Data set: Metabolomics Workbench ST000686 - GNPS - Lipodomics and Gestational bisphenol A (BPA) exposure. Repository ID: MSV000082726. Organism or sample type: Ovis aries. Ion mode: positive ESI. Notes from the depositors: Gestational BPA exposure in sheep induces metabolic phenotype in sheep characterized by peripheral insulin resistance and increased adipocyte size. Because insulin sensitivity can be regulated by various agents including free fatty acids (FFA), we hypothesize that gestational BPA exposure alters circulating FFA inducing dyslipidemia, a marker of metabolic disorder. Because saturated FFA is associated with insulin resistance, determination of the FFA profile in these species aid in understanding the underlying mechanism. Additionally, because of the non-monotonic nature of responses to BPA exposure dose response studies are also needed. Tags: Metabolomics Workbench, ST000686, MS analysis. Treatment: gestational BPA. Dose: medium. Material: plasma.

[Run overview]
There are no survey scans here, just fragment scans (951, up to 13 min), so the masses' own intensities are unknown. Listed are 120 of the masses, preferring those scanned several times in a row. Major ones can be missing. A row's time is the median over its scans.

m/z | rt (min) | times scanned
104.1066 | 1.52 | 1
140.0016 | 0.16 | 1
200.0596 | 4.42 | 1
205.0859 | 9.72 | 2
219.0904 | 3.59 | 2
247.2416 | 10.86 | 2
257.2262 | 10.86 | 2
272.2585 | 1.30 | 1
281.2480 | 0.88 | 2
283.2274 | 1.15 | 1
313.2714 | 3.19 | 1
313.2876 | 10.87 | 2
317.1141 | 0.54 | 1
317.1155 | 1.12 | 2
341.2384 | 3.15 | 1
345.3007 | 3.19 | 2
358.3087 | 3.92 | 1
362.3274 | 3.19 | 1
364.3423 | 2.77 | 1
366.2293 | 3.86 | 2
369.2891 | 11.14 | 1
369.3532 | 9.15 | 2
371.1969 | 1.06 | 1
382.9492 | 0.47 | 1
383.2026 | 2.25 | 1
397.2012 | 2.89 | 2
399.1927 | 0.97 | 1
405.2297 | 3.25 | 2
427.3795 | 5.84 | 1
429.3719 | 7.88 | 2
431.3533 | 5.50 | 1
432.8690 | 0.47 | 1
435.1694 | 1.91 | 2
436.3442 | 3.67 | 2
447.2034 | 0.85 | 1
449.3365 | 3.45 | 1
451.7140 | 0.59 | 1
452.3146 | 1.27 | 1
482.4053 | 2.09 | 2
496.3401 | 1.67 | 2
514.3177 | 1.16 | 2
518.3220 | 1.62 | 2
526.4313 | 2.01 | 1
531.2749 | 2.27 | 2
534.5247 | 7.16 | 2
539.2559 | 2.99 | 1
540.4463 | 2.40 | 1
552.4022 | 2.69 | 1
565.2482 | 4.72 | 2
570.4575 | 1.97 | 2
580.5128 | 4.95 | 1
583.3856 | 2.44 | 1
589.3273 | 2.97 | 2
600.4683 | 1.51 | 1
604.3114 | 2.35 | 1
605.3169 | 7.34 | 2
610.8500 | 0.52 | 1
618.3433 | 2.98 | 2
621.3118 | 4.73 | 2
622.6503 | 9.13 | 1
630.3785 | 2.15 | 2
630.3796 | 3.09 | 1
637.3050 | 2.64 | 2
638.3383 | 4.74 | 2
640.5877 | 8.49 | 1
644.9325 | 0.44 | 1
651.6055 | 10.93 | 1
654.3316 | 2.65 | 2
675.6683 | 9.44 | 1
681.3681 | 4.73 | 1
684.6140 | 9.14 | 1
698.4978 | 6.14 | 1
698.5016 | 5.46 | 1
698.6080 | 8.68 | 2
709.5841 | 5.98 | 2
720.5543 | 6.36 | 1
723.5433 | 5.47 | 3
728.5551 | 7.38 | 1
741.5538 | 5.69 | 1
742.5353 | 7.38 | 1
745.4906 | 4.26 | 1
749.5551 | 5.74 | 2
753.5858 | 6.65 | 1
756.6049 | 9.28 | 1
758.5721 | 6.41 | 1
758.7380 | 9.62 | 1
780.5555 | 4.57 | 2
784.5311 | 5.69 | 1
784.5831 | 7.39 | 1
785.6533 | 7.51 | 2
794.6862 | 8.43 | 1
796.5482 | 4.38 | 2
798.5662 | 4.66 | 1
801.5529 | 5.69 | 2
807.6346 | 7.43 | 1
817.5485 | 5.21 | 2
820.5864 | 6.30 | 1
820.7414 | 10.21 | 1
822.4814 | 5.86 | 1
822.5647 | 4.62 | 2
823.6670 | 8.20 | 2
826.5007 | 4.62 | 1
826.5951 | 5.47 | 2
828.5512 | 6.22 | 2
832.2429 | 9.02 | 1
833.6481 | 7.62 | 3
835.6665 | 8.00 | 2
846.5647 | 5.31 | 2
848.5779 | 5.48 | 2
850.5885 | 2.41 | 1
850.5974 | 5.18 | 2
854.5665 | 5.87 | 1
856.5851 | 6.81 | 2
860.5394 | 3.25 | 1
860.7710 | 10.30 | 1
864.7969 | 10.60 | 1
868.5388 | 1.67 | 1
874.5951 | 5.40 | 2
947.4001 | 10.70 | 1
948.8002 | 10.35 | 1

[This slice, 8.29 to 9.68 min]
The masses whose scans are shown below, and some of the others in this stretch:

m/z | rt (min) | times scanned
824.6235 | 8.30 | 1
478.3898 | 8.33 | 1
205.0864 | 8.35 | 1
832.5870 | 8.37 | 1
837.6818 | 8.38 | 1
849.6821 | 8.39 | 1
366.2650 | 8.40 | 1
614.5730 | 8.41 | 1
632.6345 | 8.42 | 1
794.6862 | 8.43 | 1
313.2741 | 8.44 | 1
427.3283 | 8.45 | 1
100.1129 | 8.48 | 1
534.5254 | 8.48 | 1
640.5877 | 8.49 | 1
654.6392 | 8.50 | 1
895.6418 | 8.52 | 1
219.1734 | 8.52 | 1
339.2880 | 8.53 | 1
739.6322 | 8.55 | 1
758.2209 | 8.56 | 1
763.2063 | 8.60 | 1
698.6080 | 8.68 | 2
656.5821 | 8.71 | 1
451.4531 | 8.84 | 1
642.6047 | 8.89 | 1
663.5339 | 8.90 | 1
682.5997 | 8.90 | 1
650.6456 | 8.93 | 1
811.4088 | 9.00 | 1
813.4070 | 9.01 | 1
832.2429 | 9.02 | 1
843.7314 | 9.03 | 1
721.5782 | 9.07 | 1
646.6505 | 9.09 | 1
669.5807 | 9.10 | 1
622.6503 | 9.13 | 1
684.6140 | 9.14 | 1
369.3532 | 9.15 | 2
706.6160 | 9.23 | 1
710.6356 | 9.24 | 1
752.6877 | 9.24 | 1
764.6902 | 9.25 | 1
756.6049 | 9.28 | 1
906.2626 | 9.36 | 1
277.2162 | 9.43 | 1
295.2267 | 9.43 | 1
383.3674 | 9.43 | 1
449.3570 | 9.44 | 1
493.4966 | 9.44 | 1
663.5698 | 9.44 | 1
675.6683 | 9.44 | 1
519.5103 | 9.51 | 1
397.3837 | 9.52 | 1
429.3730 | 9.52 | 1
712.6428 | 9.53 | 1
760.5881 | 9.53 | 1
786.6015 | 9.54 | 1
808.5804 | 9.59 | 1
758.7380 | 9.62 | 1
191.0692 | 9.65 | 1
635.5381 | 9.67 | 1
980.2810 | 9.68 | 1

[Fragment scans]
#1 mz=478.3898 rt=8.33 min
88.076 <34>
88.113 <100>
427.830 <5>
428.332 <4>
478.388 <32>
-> Best ion formula, uncertain: C29H52NO4+.
Fragment ions:
  88.076 C4H10NO+
  88.113 C5H14N+
  478.388 C29H52NO4+ (precursor)

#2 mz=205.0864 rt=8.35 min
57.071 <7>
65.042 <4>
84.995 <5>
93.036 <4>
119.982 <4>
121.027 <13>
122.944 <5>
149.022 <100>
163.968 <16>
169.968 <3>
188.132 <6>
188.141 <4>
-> Likely Monobutyl phthalate, CCCCOC(=O)c1ccccc1C(=O)O or a close isomer (C12H14O4, [M+H-H2O]+). Likely class: Benzene and substituted derivatives.
Ranked candidates for C12H14O4 [M+H-H2O]+:
  Monobutyl phthalate, CCCCOC(=O)c1ccccc1C(=O)O: 39%
  none of these: 61%
Fragment ions:
  121.027 C7H5O2+
  149.022 C8H5O3+

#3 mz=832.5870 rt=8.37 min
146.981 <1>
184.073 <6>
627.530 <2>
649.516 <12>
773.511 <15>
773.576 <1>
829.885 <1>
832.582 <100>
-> Ion C46H84NNaO8P+, likely [M+Na]+ of C46H84NO8P; structure open. Likely class: Glycerophospholipids.
Fragment ions:
  146.981 C2H5NaO4P+
  773.511 C43H75NaO8P+
  832.582 C46H84NNaO8P+ (precursor)

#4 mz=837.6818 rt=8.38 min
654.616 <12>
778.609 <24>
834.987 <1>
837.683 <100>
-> Probably SM 42:1;O2, C47H95N2O6P, as [M+Na]+.
Fragment ions:
  778.609 C44H86NNaO6P+
  837.683 C47H95N2NaO6P+ (precursor)

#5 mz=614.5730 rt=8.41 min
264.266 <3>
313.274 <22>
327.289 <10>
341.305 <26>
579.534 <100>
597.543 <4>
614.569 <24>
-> Level 3: DG 34:0 | C37H72O5 | [M+NH4]+. Sum composition; the individual chains are not resolved.
Fragment ions:
  313.274 C19H37O3+
  327.289 C20H39O3+
  341.305 C21H41O3+
  579.534 C37H71O4+
  597.543 C37H73O5+
  614.569 C37H76NO5+ (precursor)

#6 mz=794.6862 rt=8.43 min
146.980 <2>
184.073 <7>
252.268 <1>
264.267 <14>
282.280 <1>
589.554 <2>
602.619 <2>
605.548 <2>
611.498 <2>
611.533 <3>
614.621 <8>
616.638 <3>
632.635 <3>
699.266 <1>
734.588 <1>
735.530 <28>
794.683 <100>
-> Composition C48H92NO7+; not identified further. Likely class: Sphingolipids.
Fragment ions:
  252.268 C17H34N+
  264.267 C18H34N+
  282.280 C18H36NO+
  589.554 C39H73O3+
  602.619 C41H80NO+
  605.548 C39H73O4+
  614.621 C42H80NO+
  616.638 C42H82NO+
  632.635 C42H82NO2+
  794.683 C48H92NO7+ (precursor)

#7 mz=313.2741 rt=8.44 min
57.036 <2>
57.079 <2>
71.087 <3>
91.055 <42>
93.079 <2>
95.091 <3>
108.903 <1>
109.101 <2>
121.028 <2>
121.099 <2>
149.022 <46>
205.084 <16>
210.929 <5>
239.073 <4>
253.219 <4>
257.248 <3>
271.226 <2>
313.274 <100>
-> Composition C19H37O3+; not identified further. This scan alone may not settle the call.

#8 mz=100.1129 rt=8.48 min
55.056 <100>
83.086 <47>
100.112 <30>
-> [M+H]+ of Cyclohexylamine (C6H13N); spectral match. NC1CCCCC1. (Organonitrogen compounds).
Fragment ions:
  83.086 C6H11+
  100.112 C6H14N+ (precursor)

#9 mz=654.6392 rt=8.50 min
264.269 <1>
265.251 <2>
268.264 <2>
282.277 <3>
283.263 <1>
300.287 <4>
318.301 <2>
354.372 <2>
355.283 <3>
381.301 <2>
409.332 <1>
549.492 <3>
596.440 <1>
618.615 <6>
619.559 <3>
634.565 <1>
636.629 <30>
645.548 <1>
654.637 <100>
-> A weak lead: Cer 41:0;O3, C41H83NO4, [M+H]+.
Fragment ions:
  264.269 C18H34N+
  265.251 C18H33O+
  268.264 C17H34NO+
  282.277 C18H36NO+
  300.287 C18H38NO2+
  318.301 C18H40NO3+
  354.372 C23H48NO+
  355.283 C21H39O4+
  618.615 C41H80NO2+
  636.629 C41H82NO3+
  654.637 C41H84NO4+ (precursor)

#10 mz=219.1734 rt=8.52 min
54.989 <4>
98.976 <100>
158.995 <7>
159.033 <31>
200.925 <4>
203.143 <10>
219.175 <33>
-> Best ion formula, uncertain: C15H23O+. The call may need more than this one scan. Some main peaks are unassigned, so the spectrum may be mixed.

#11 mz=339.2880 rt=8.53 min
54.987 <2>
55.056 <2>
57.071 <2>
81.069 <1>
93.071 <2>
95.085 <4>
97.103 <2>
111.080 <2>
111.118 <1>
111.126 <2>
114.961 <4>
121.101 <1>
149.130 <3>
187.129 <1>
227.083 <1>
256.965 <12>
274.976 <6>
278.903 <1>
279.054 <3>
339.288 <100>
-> Composition C21H39O3+; not identified further. This scan alone may not settle the call.

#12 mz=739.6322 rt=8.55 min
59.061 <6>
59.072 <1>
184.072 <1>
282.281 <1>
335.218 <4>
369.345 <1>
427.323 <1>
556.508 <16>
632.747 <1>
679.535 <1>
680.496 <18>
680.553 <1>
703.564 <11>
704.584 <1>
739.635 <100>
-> Best ion formula, uncertain: C47H83N2O4+. Another ion of the same compound would help confirm this.

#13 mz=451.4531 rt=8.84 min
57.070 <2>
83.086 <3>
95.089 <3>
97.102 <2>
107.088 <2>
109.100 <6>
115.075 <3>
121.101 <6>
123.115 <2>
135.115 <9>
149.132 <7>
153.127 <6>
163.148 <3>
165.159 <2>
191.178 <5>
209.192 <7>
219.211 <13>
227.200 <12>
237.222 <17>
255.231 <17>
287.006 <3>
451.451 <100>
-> Best ion formula, uncertain: C30H59O2+.
Fragment ions:
  57.070 C4H9+
  83.086 C6H11+
  109.100 C8H13+
  115.075 C6H11O2+
  121.101 C9H13+
  149.132 C11H17+
  153.127 C10H17O+
  163.148 C12H19+
  191.178 C14H23+
  219.211 C16H27+
  227.200 C14H27O2+
  237.222 C16H29O+
  255.231 C16H31O2+
  451.451 C30H59O2+ (precursor)

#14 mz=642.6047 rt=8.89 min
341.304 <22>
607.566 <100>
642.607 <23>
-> Best ion formula, uncertain: C39H80NO5+.
Fragment ions:
  341.304 C21H41O3+
  607.566 C39H75O4+
  642.607 C39H80NO5+ (precursor)

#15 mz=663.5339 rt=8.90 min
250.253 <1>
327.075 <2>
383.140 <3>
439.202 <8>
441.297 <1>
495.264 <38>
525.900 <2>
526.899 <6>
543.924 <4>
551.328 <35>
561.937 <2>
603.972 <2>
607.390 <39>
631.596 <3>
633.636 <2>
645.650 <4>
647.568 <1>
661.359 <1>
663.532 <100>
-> Composition C39H76KO5+; not identified further. Another ion of the same compound would help confirm this.

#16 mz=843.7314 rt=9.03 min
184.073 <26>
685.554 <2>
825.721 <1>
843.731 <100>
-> Ion C49H100N2O6P+, likely [M+H]+ of C49H99N2O6P; structure open. Likely class: Sphingolipids.
Fragment ions:
  184.073 C5H15NO4P+
  685.554 C40H78O6P+
  825.721 C49H98N2O5P+
  843.731 C49H100N2O6P+ (precursor)

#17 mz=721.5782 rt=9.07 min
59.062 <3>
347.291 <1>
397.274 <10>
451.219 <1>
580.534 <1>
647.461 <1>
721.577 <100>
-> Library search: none. Ranked ion formulas (unconfirmed): C40H82O8P+, score 0.11.

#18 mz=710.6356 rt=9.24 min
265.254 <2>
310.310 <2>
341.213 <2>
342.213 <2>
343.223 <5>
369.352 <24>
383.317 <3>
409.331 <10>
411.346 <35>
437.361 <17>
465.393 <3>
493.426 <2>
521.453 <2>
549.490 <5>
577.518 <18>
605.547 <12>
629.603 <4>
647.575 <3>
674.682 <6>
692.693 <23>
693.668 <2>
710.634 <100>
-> Best ion formula, uncertain: C43H84NO6+. This scan alone may not settle the call.
Fragment ions:
  265.254 C18H33O+
  310.310 C20H40NO+
  369.352 C27H45+
  383.317 C23H43O4+
  409.331 C25H45O4+
  411.346 C25H47O4+
  437.361 C27H49O4+
  465.393 C29H53O4+
  493.426 C31H57O4+
  521.453 C33H61O4+
  549.490 C35H65O4+
  577.518 C37H69O4+
  605.547 C39H73O4+
  629.603 C39H81O5+
  710.634 C43H84NO6+ (precursor)

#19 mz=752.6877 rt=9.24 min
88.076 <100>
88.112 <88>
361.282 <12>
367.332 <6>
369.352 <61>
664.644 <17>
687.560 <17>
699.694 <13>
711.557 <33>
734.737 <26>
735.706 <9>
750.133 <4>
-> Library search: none. No formula scored well. Low-mass fragments fit 88.112 C5H14N+, 88.076 C4H10NO+.

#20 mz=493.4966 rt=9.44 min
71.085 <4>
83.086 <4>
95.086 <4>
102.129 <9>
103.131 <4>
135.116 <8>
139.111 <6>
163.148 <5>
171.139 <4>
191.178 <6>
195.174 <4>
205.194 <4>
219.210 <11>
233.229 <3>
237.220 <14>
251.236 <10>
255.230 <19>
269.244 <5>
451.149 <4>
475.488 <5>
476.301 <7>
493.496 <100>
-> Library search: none. No formula scored well. Low-mass fragments fit 171.139 C10H19O2+, 163.148 C12H19+, 102.129 C6H16N+, 95.086 C7H11+, 83.086 C6H11+, 71.085 C5H11+.

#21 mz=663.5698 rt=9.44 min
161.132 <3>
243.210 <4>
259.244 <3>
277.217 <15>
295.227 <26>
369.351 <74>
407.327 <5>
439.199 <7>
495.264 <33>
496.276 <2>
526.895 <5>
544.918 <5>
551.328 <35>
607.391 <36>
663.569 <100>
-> Ion C45H75O3+, likely [M+H]+ of C45H74O3; structure open. Likely class: Steroids and steroid derivatives.
Fragment ions:
  161.132 C12H17+
  243.210 C18H27+
  277.217 C18H29O2+
  295.227 C18H31O3+
  369.351 C27H45+
  663.569 C45H75O3+ (precursor)

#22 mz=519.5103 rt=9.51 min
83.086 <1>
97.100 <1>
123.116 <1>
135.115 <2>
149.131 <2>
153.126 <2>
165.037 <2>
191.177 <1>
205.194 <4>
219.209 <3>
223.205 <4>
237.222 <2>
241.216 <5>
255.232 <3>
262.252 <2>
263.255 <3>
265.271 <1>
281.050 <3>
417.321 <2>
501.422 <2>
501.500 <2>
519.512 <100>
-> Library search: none. No formula scored well. Mass differences fit H2O to 501.500. Low-mass fragments fit 97.100 C7H13+, 83.086 C6H11+.

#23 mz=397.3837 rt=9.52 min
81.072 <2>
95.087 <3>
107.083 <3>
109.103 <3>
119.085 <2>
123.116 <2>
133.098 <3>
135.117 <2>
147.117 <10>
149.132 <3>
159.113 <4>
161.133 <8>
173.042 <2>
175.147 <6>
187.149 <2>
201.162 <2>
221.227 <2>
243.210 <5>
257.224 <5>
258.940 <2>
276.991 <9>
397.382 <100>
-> Composition C29H49+; not identified further.
Fragment ions:
  119.085 C9H11+
  123.116 C9H15+
  135.117 C10H15+
  147.117 C11H15+
  149.132 C11H17+
  161.133 C12H17+
  175.147 C13H19+
  187.149 C14H19+
  201.162 C15H21+
  221.227 C16H29+
  243.210 C18H27+
  257.224 C19H29+
  397.382 C29H49+ (precursor)

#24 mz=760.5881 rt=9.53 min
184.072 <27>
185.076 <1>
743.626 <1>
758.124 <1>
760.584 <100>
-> Ion C42H83NO8P+, likely [M+H]+ of C42H82NO8P; structure open. Likely class: Glycerophospholipids.
Fragment ions:
  184.072 C5H15NO4P+
  760.584 C42H83NO8P+ (precursor)

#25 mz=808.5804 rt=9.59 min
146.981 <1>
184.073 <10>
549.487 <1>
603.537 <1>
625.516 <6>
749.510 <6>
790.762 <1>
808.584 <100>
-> Best ion formula, uncertain: C44H84NNaO8P+. Another ion of the same compound would help confirm this.
Fragment ions:
  146.981 C2H5NaO4P+
  749.510 C41H75NaO8P+
  808.584 C44H84NNaO8P+ (precursor)

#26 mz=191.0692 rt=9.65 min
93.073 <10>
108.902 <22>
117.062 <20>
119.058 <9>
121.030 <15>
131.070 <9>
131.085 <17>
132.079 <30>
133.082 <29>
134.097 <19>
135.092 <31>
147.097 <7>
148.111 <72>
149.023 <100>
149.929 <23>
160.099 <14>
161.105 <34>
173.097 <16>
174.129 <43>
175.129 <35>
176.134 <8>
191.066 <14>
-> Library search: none. No formula scored well. Low-mass fragments fit 131.085 C10H11+.

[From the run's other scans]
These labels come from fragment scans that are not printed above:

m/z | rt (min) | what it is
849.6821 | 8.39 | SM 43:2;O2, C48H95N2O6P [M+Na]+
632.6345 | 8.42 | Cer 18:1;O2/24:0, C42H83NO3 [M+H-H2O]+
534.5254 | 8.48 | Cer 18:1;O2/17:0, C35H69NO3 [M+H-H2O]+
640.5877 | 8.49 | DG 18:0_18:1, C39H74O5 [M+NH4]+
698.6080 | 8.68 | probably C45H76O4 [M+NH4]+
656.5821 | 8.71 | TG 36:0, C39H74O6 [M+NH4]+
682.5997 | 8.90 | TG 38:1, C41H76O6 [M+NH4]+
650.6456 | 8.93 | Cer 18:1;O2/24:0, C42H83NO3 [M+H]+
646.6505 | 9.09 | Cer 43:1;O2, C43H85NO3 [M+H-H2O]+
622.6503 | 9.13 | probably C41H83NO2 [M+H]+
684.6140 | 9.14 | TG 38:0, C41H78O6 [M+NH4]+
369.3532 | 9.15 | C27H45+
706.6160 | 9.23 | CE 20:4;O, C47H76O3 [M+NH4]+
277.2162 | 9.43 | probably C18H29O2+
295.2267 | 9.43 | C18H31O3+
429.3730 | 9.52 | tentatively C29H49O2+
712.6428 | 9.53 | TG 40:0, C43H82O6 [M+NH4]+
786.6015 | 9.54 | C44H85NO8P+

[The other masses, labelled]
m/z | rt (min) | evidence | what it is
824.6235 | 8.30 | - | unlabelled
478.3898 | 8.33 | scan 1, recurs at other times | tentatively C29H52NO4+ (perhaps background, or a peak's tail)
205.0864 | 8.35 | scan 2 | likely Monobutyl phthalate or an isomer, C12H14O4 [M+H-H2O]+, usually a lab contaminant
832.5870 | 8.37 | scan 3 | probably C46H84NO8P [M+Na]+
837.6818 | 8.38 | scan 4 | likely SM 42:1;O2, C47H95N2O6P [M+Na]+
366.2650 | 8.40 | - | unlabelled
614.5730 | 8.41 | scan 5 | DG 34:0, C37H72O5 [M+NH4]+
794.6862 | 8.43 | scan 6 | C48H92NO7+
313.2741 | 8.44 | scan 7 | probably C19H37O3+
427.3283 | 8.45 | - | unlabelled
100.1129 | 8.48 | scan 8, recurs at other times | putatively Cyclohexylamine, C6H13N [M+H]+, usually a lab contaminant (perhaps background, or a peak's tail)
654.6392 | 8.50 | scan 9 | tentatively Cer 41:0;O3, C41H83NO4 [M+H]+
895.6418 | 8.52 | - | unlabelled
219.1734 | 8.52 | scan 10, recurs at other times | tentatively C15H23O+ (the spectrum may be mixed) (perhaps background, or a peak's tail)
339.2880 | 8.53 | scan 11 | probably C21H39O3+
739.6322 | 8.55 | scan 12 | tentatively C47H83N2O4+
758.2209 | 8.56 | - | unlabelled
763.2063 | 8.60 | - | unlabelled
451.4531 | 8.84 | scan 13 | tentatively C30H59O2+
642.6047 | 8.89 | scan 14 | tentatively C39H80NO5+
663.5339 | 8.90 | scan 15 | probably C39H76KO5+
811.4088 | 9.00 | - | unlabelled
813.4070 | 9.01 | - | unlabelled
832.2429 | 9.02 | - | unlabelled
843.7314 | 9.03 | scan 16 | probably C49H99N2O6P [M+H]+
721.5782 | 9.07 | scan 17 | unlabelled
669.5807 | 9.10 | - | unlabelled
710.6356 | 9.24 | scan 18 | tentatively C43H84NO6+
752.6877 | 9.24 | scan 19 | unlabelled
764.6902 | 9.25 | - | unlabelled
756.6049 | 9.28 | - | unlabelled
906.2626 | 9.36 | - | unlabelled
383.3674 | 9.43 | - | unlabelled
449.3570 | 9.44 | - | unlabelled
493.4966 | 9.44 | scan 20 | unlabelled
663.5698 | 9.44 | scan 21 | probably C45H74O3 [M+H]+
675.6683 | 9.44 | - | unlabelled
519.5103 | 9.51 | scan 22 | unlabelled
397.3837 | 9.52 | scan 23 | C29H49+
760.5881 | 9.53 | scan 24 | probably C42H82NO8P [M+H]+
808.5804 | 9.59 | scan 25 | tentatively C44H84NNaO8P+
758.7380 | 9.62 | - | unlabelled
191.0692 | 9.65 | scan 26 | unlabelled
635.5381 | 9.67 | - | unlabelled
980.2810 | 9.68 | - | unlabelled